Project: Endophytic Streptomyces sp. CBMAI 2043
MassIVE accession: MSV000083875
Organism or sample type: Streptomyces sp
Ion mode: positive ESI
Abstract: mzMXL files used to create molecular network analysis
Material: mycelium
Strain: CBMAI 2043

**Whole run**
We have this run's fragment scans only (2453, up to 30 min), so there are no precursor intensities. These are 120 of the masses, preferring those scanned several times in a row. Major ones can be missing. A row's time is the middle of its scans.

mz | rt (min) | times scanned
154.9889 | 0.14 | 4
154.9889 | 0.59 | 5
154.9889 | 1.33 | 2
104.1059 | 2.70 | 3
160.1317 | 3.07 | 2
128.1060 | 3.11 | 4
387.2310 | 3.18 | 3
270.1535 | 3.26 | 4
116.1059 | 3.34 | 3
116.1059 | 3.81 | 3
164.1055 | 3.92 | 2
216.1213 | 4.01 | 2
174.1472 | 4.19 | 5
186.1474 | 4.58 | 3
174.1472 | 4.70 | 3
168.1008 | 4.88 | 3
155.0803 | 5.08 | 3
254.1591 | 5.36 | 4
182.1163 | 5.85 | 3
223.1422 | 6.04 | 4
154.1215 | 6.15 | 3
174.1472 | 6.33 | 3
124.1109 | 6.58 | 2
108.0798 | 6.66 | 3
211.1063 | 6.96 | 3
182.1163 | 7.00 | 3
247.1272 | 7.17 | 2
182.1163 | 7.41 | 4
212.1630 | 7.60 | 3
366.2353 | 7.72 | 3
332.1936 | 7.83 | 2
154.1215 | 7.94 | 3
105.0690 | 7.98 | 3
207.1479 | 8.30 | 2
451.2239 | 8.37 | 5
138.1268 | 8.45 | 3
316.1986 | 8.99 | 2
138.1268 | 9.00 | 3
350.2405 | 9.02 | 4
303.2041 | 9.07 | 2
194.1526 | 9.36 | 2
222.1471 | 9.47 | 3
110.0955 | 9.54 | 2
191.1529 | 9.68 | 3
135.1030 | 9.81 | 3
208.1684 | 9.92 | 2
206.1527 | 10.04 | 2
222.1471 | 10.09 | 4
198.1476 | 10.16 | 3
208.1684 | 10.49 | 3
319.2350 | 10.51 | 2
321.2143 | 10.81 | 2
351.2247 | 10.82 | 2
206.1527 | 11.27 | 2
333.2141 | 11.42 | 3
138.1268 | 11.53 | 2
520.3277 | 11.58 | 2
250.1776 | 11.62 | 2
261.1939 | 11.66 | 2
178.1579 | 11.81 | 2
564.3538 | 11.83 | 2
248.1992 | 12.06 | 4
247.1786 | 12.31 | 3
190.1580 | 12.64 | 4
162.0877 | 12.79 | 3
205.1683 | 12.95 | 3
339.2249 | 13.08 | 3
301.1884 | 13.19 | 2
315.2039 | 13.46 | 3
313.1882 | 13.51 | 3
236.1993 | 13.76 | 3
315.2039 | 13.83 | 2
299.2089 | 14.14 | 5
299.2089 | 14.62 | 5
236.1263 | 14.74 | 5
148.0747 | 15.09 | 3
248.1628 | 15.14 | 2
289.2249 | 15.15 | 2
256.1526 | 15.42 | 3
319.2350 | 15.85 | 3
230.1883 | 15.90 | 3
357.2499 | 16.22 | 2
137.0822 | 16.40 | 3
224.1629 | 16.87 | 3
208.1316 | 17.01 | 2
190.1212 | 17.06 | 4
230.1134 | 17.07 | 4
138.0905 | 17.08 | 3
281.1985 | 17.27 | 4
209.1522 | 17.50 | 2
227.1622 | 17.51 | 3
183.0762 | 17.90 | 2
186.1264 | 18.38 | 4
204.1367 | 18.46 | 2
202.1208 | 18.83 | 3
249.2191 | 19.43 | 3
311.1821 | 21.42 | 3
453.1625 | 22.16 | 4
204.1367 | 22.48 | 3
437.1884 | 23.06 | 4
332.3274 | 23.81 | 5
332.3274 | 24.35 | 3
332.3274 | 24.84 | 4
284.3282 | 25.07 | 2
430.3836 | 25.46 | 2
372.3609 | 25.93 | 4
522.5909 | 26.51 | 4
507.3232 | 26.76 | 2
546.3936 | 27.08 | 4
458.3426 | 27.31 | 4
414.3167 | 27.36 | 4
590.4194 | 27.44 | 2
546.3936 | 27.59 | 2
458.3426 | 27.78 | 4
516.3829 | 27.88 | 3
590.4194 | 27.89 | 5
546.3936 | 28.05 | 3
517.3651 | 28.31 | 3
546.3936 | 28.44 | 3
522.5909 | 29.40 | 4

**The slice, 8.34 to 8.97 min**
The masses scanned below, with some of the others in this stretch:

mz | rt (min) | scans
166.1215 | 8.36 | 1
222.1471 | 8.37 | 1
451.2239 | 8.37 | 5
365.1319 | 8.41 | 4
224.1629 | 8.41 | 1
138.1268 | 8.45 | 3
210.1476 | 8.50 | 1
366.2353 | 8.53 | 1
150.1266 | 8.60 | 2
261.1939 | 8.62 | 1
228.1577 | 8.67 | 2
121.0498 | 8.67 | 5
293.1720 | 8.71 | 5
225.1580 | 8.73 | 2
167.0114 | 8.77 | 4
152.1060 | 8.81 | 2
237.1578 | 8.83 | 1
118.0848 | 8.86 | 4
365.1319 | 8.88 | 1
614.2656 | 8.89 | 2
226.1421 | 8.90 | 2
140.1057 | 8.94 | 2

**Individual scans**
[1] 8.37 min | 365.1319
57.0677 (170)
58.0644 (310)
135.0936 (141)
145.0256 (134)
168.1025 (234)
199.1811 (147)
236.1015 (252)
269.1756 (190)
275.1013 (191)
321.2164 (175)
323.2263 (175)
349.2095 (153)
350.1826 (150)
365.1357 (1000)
Fragments with one fitting formula: 58.0644 C3H8N+.

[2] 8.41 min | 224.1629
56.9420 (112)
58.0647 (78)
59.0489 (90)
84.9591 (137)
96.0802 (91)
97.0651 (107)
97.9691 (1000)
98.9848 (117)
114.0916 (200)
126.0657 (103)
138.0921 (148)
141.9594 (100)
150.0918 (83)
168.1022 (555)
Ion formula probably C13H22NO2+. Much of the strong signal is not assigned to this ion.

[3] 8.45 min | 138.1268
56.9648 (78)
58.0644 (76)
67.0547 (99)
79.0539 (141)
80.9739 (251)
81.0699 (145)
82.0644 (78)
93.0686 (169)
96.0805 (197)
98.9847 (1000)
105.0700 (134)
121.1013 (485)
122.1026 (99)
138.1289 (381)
Ion C9H16N+, likely [M+H]+ of C9H15N; structure open.

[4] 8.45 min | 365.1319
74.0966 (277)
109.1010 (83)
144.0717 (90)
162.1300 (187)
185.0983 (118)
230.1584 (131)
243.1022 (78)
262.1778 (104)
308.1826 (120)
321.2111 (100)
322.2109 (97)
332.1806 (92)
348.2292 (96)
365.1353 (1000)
Fragments with one fitting formula: 109.1010 C8H13+, 74.0966 C4H12N+.

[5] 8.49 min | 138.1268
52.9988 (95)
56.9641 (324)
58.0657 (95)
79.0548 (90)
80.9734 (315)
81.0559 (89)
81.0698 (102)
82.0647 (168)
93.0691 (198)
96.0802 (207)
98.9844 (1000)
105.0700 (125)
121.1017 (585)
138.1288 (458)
Ion C9H16N+, likely [M+H]+ of C9H15N; structure open. Much of the strong signal is not assigned to this ion.

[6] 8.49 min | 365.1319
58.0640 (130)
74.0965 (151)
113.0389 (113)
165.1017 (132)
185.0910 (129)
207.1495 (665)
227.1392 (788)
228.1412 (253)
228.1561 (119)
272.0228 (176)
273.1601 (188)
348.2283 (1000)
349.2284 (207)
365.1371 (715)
Fragments with one fitting formula: 113.0389 C9H5+, 74.0965 C4H12N+.

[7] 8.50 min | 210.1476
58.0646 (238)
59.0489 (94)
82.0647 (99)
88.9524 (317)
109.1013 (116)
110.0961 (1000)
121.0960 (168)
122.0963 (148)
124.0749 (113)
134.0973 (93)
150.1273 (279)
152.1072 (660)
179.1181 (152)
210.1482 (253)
Ion formula probably C12H20NO2+.
Assigned peaks:
  58.0646 = C3H8N+
  59.0489 = C3H7O+
  82.0647 = C5H8N+
  109.1013 = C8H13+
  110.0961 = C7H12N+
  122.0963 = C8H12N+ (C4H8O2 lost)
  124.0749 = C7H10NO+ (C5H10O lost)
  134.0973 = C9H12N+ (C3H8O2 lost)
  150.1273 = C10H16N+ (C2H4O2 lost)
  152.1072 = C9H14NO+ (C3H6O lost)
  210.1482 = C12H20NO2+ precursor

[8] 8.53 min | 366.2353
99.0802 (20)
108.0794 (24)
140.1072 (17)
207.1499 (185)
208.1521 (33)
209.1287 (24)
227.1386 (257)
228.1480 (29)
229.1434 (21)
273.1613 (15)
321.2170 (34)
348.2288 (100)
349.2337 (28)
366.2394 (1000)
Ion C19H32N3O4+, likely [M+H]+ of C19H31N3O4; structure open.
Assigned peaks:
  99.0802 = C6H11O+
  140.1072 = C8H14NO+
  207.1499 = C12H19N2O+
  209.1287 = C11H17N2O2+
  227.1386 = C11H19N2O3+
  273.1613 = C16H21N2O2+
  321.2170 = C18H29N2O3+ (CH3NO lost)
  348.2288 = C19H30N3O3+ (H2O lost)
  366.2394 = C19H32N3O4+ precursor

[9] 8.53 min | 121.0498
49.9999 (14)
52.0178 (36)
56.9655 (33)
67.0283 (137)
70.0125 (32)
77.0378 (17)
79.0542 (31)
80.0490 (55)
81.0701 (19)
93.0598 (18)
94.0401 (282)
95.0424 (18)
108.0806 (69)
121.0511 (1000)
Ion C5H5N4+, likely [M+H]+ of C5H4N4; structure open. This spectrum alone may not be enough to confirm it.
Assigned peaks:
  52.0178 = C3H2N+ (C2H3N3 lost)
  67.0283 = C3H3N2+ (C2H2N2 lost)
  94.0401 = C4H4N3+ (HCN lost)
  121.0511 = C5H5N4+ precursor
Structure candidates for C5H4N4 [M+H]+, most likely first:
  Purine, c1ncc2nc[nH]c2n1: 0.51
  none of these: 0.49

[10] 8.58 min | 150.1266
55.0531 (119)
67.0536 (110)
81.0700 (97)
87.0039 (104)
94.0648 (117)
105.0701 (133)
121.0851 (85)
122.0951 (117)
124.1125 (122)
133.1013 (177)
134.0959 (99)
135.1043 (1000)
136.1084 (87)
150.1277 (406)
The ion is C10H16N+. A better scan would help confirm this.
Assigned peaks:
  67.0536 = C5H7+ (C5H9N lost)
  81.0700 = C6H9+ (C4H7N lost)
  94.0648 = C6H8N+ (C4H8 lost)
  105.0701 = C8H9+ (C2H7N lost)
  124.1125 = C8H14N+ (C2H2 lost)
  133.1013 = C10H13+ (NH3 lost)
  134.0959 = C9H12N+ (CH4 lost)
  135.1043 = C9H13N+•
  150.1277 = C10H16N+ precursor

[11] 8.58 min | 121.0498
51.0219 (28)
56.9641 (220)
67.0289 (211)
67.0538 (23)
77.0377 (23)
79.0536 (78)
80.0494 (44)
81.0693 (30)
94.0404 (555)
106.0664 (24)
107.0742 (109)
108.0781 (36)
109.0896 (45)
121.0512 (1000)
Ion formula probably C5H5N4+. This spectrum alone may not be enough to confirm it.
Assigned peaks:
  67.0289 = C3H3N2+ (C2H2N2 lost)
  94.0404 = C4H4N3+ (HCN lost)
  121.0512 = C5H5N4+ precursor
Structure candidates for C5H4N4 [M+H]+, most likely first:
  Purine, c1ncc2nc[nH]c2n1: 0.50
  2-(1H-azirin-2-yl)-1,3,5-triazine, C1=C(c2ncncn2)N1: 0.04
  1H-pyrrolo[2,3-d]imidazol-5-imine, N=C1C=c2[nH]cnc2=N1: 0.04
  2,4,7,8-tetrazabicyclo[4.2.1]nona-1(8),2,4,6(9)-tetraene, C1=NC=Nc2cc1[nH]n2: 0.03
  none of these: 0.39

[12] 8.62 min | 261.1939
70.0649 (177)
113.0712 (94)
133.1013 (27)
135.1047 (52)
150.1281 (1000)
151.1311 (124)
Ion C16H25N2O+, likely [M+H]+ of C16H24N2O; structure open.
Assigned peaks:
  70.0649 = C4H8N+
  113.0712 = C5H9N2O+
  150.1281 = C10H16N+
Structure candidates, most likely first:
  Lycocernuine, CC1CC2CC3CCCC(=O)N3C3CCC(O)C(C1)N23 as [M+H-H2O]+: 0.14
  CC1CC2=CCCC3N4C(=O)CCCC4CC(C1)N23 as [M+H]+: 0.07
  none of these: 0.79

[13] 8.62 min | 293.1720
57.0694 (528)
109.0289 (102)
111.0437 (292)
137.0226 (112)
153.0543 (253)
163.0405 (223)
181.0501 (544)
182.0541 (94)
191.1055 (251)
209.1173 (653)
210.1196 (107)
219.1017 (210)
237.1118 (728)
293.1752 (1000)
Neutral losses: C4H8 to 237.1118. Candidate ion formulas, none certain: C17H25O4+, score 0.73. If right, neutral C17H24O4, [M+H]+. Under C17H25O4+: fragment formulas: 237.1118 C13H17O4+, 219.1017 C13H15O3+, 209.1173 C12H17O3+, 181.0501 C9H9O4+, 153.0543 C8H9O3+, 137.0226 C7H5O3+, 111.0437 C6H7O2+, 109.0289 C6H5O2+, 57.0694 C4H9+.

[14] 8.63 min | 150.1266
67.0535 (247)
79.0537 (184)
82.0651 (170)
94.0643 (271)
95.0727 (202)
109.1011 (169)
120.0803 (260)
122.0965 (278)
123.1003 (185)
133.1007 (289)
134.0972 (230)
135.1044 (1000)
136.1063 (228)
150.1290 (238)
The ion is C10H16N+.
Assigned peaks:
  67.0535 = C5H7+ (C5H9N lost)
  79.0537 = C6H7+ (C4H9N lost)
  82.0651 = C5H8N+ (C5H8 lost)
  94.0643 = C6H8N+ (C4H8 lost)
  109.1011 = C8H13+ (C2H3N lost)
  120.0803 = C8H10N+ (C2H6 lost)
  122.0965 = C8H12N+ (C2H4 lost)
  133.1007 = C10H13+ (NH3 lost)
  134.0972 = C9H12N+ (CH4 lost)
  135.1044 = C9H13N+•
  150.1290 = C10H16N+ precursor

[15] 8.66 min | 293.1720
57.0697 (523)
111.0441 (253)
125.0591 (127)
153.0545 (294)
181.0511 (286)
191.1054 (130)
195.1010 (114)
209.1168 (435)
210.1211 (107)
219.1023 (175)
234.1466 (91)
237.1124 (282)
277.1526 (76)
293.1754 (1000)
Neutral losses: C4H8 to 237.1124. Candidate ion formulas, none certain: C17H25O4+, score 0.64. If right, neutral C17H24O4, [M+H]+. Under C17H25O4+: assigned ions: 237.1124 C13H17O4+, 219.1023 C13H15O3+, 209.1168 C12H17O3+, 195.1010 C11H15O3+, 153.0545 C8H9O3+, 125.0591 C7H9O2+, 111.0441 C6H7O2+, 57.0697 C4H9+.

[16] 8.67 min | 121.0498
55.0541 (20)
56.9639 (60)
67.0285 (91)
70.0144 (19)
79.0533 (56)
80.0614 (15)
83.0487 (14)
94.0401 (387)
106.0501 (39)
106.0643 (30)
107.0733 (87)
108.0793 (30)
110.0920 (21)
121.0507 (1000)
Ion C5H5N4+, likely [M+H]+ of C5H4N4; structure open. This spectrum alone may not be enough to confirm it.
Assigned peaks:
  67.0285 = C3H3N2+ (C2H2N2 lost)
  94.0401 = C4H4N3+ (HCN lost)
  121.0507 = C5H5N4+ precursor
Structure candidates for C5H4N4 [M+H]+, most likely first:
  Purine, c1ncc2nc[nH]c2n1: 0.27
  1H-pyrrolo[2,3-d]imidazol-5-imine, N=C1C=c2[nH]cnc2=N1: 0.04
  2-(1H-azirin-2-yl)-1,3,5-triazine, C1=C(c2ncncn2)N1: 0.03
  2,4,7,8-tetrazabicyclo[4.2.1]nona-1(8),2,4,6(9)-tetraene, C1=NC=Nc2cc1[nH]n2: 0.03
  none of these: 0.63

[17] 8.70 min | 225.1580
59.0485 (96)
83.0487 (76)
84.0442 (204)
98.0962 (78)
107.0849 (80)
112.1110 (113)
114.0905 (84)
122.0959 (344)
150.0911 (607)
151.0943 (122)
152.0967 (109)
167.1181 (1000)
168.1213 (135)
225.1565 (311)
Ion formula probably C12H21N2O2+.
Assigned peaks:
  59.0485 = C3H7O+
  83.0487 = C5H7O+
  84.0442 = C4H6NO+
  98.0962 = C6H12N+
  107.0849 = C8H11+
  114.0905 = C6H12NO+
  122.0959 = C8H12N+
  150.0911 = C9H12NO+ (C3H9NO lost)
  167.1181 = C9H15N2O+ (C3H6O lost)

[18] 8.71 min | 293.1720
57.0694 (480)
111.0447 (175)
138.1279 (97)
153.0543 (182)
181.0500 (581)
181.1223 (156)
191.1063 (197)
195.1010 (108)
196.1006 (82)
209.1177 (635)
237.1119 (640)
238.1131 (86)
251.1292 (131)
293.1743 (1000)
Neutral losses: C4H8 to 237.1119. Fragments with one fitting formula: 138.1279 C9H16N+, 111.0447 C6H7O2+, 57.0694 C4H9+.

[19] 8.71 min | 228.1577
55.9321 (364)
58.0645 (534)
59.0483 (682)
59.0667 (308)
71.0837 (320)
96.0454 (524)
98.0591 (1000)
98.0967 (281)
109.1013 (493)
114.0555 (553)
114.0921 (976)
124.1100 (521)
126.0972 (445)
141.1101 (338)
Ion C12H22NO3+, likely [M+H]+ of C12H21NO3; structure open.

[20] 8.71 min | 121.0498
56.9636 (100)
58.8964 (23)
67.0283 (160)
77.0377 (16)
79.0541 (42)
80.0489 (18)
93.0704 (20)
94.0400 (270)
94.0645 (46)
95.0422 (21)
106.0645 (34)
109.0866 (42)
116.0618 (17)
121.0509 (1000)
Ion C5H5N4+, likely [M+H]+ of C5H4N4; structure open. This spectrum alone may not be enough to confirm it.
Assigned peaks:
  67.0283 = C3H3N2+ (C2H2N2 lost)
  94.0400 = C4H4N3+ (HCN lost)
  121.0509 = C5H5N4+ precursor
Structure candidates for C5H4N4 [M+H]+, most likely first:
  Purine, c1ncc2nc[nH]c2n1: 0.51
  none of these: 0.49

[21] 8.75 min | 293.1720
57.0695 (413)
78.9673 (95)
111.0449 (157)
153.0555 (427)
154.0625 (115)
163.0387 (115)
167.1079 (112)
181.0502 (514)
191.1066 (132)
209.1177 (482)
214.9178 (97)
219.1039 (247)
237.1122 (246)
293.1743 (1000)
Neutral losses: C4H8 to 237.1122. Candidate ion formulas, none certain: C17H25O4+, score 0.64. If right, neutral C17H24O4, [M+H]+. Under C17H25O4+: assigned ions: 237.1122 C13H17O4+, 209.1177 C12H17O3+, 191.1066 C12H15O2+, 181.0502 C9H9O4+, 163.0387 C9H7O3+, 153.0555 C8H9O3+, 111.0449 C6H7O2+, 57.0695 C4H9+.

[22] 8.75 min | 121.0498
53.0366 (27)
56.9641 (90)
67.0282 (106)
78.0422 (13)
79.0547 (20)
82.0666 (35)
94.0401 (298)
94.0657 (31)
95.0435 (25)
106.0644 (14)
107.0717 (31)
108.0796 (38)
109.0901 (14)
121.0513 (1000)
Ion formula probably C5H5N4+. This spectrum alone may not be enough to confirm it.
Assigned peaks:
  67.0282 = C3H3N2+ (C2H2N2 lost)
  94.0401 = C4H4N3+ (HCN lost)
  121.0513 = C5H5N4+ precursor
Structure candidates for C5H4N4 [M+H]+, most likely first:
  Purine, c1ncc2nc[nH]c2n1: 0.40
  2,4,7,8-tetrazabicyclo[4.2.1]nona-1(8),2,4,6(9)-tetraene, C1=NC=Nc2cc1[nH]n2: 0.08
  2-(1H-azirin-2-yl)-1,3,5-triazine, C1=C(c2ncncn2)N1: 0.03
  none of these: 0.49

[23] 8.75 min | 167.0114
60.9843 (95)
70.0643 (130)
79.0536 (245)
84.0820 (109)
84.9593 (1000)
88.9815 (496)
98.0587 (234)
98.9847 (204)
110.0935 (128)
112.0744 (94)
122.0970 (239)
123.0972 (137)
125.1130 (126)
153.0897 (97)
Likely inorganic or metal-containing ion. A better scan would help confirm this.

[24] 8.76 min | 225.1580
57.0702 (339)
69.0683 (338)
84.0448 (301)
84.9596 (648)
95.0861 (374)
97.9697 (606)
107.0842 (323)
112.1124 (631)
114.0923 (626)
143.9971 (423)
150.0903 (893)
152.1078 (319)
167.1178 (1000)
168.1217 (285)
Fragments with one fitting formula: 112.1124 C7H14N+, 57.0702 C4H9+.

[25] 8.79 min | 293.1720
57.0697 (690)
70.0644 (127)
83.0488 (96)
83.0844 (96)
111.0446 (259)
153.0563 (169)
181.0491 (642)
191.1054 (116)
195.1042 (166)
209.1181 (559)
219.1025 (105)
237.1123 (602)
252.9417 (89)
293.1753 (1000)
Neutral losses: C4H8 to 237.1123. Fragments with one fitting formula: 111.0446 C6H7O2+, 70.0644 C4H8N+, 57.0697 C4H9+. Often a marker: 70.0644 (proline immonium); isomers are possible. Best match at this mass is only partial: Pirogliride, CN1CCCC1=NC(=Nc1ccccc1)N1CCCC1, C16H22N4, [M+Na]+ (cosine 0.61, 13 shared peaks).

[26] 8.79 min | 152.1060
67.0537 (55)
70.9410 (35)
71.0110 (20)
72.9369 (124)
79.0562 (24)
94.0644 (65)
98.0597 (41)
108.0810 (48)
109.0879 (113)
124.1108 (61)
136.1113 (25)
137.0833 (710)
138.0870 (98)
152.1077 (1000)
Ion C9H14NO+, likely [M+H]+ of C9H13NO; structure open.
Assigned peaks:
  67.0537 = C5H7+ (C4H7NO lost)
  94.0644 = C6H8N+ (C3H6O lost)
  98.0597 = C5H8NO+ (C4H6 lost)
  108.0810 = C7H10N+ (C2H4O lost)
  137.0833 = C8H11NO+•
  152.1077 = C9H14NO+ precursor

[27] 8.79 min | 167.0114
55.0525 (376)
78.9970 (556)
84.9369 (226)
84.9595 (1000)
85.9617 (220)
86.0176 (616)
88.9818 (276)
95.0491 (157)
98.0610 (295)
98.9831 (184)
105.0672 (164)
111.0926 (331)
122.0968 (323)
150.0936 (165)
Likely inorganic or metal-containing ion. A better scan would help confirm this.

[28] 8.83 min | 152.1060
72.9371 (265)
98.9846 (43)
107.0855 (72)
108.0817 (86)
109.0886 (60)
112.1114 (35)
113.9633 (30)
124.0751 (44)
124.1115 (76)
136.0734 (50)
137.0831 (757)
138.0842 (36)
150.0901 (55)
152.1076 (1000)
Ion C9H14NO+, likely [M+H]+ of C9H13NO; structure open.
Assigned peaks:
  107.0855 = C8H11+ (CH3NO lost)
  108.0817 = C7H10N+ (C2H4O lost)
  124.0751 = C7H10NO+ (C2H4 lost)
  124.1115 = C8H14N+ (CO lost)
  137.0831 = C8H11NO+•
  152.1076 = C9H14NO+ precursor

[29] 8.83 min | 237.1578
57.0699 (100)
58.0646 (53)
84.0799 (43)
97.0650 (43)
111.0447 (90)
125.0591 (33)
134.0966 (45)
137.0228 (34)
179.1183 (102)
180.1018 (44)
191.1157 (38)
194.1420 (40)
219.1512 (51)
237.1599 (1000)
Ion formula probably C13H21N2O2+.
Assigned peaks:
  57.0699 = C4H9+
  58.0646 = C3H8N+
  84.0799 = C5H10N+
  97.0650 = C6H9O+
  111.0447 = C6H7O2+
  125.0591 = C7H9O2+
  134.0966 = C9H12N+
  179.1183 = C10H15N2O+ (C3H6O lost)
  180.1018 = C10H14NO2+ (C3H7N lost)
  194.1420 = C11H18N2O+•
  237.1599 = C13H21N2O2+ precursor

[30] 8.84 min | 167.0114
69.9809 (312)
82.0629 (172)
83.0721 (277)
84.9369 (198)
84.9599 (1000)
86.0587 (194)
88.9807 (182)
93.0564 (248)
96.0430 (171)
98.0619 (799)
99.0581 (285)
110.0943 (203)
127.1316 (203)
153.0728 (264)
Likely inorganic or metal-containing ion. A better scan would help confirm this.

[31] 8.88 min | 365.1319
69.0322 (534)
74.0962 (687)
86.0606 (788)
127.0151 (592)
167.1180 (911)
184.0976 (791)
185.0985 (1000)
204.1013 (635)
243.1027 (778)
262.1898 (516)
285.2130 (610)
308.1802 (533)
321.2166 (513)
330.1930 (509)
Ion formula probably C20H22NaO5+. A better scan would help confirm this. Much of the strong signal is not assigned to this ion.

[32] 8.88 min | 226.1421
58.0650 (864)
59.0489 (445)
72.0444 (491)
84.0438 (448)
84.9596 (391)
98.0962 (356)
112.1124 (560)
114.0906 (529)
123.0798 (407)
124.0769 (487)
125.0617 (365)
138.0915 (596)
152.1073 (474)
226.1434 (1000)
Ion C12H20NO3+, likely [M+H]+ of C12H19NO3; structure open.
Assigned peaks:
  58.0650 = C3H8N+
  59.0489 = C3H7O+
  72.0444 = C3H6NO+
  84.0438 = C4H6NO+
  98.0962 = C6H12N+
  112.1124 = C7H14N+
  114.0906 = C6H12NO+
  123.0798 = C8H11O+
  138.0915 = C8H12NO+ (C4H8O2 lost)
  152.1073 = C9H14NO+ (C3H6O2 lost)
  226.1434 = C12H20NO3+ precursor

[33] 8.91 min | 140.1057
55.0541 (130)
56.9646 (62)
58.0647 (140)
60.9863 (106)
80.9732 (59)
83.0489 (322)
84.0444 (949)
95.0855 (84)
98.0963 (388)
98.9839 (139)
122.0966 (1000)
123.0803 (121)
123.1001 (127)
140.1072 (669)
The ion is C8H14NO+.
Assigned peaks:
  55.0541 = C4H7+ (C4H7NO lost)
  58.0647 = C3H8N+ (C5H6O lost)
  83.0489 = C5H7O+ (C3H7N lost)
  84.0444 = C4H6NO+ (C4H8 lost)
  95.0855 = C7H11+ (CH3NO lost)
  98.0963 = C6H12N+ (C2H2O lost)
  122.0966 = C8H12N+ (H2O lost)
  123.0803 = C8H11O+ (NH3 lost)
  140.1072 = C8H14NO+ precursor

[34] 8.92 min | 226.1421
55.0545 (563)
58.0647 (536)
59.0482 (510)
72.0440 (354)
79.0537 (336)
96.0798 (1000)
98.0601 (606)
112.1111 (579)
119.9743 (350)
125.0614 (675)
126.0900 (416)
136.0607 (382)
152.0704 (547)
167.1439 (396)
Fragments with one fitting formula: 98.0601 C5H8NO+, 79.0537 C6H7+, 72.0440 C3H6NO+, 58.0647 C3H8N+, 55.0545 C4H7+.

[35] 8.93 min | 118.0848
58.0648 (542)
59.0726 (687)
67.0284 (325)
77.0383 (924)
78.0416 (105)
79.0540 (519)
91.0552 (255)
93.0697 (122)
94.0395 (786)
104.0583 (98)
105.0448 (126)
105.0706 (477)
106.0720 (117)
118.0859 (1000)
Ion formula probably C5H12NO2+. Possibly formed in the source. Much of the strong signal is not assigned to this ion.

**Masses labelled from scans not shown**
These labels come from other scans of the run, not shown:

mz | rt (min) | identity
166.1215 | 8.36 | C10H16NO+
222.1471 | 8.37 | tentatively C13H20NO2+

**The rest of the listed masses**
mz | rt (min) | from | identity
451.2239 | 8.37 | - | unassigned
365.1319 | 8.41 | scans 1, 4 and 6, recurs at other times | unassigned (perhaps background, or a peak's tail)
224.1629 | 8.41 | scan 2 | tentatively C13H22NO2+ (the spectrum may be mixed)
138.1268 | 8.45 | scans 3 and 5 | probably C9H15N [M+H]+
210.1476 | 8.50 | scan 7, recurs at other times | tentatively C12H20NO2+ (perhaps background, or a peak's tail)
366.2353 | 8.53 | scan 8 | probably C19H31N3O4 [M+H]+
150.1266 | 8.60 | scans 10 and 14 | probably C10H16N+
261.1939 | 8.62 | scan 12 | probably C16H24N2O [M+H]+
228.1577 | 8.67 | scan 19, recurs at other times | probably C12H21NO3 [M+H]+ (perhaps background, or a peak's tail)
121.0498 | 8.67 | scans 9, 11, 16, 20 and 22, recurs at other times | probably C5H4N4 [M+H]+ (perhaps background, or a peak's tail)
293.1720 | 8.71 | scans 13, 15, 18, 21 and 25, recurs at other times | unassigned (perhaps background, or a peak's tail)
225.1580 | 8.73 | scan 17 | tentatively C12H21N2O2+
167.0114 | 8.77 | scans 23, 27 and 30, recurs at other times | probably an inorganic or metal-containing ion (perhaps background, or a peak's tail)
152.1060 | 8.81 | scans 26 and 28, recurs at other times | probably C9H13NO [M+H]+ (perhaps background, or a peak's tail)
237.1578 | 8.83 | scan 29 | tentatively C13H21N2O2+
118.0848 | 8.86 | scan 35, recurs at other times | tentatively C5H12NO2+ (the spectrum may be mixed) (perhaps background, or a peak's tail)
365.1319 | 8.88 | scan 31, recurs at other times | tentatively C20H22NaO5+ (the spectrum may be mixed) (perhaps background, or a peak's tail)
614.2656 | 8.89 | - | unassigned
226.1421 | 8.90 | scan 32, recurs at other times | probably C12H19NO3 [M+H]+ (perhaps background, or a peak's tail)
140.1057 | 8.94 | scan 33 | C8H14NO+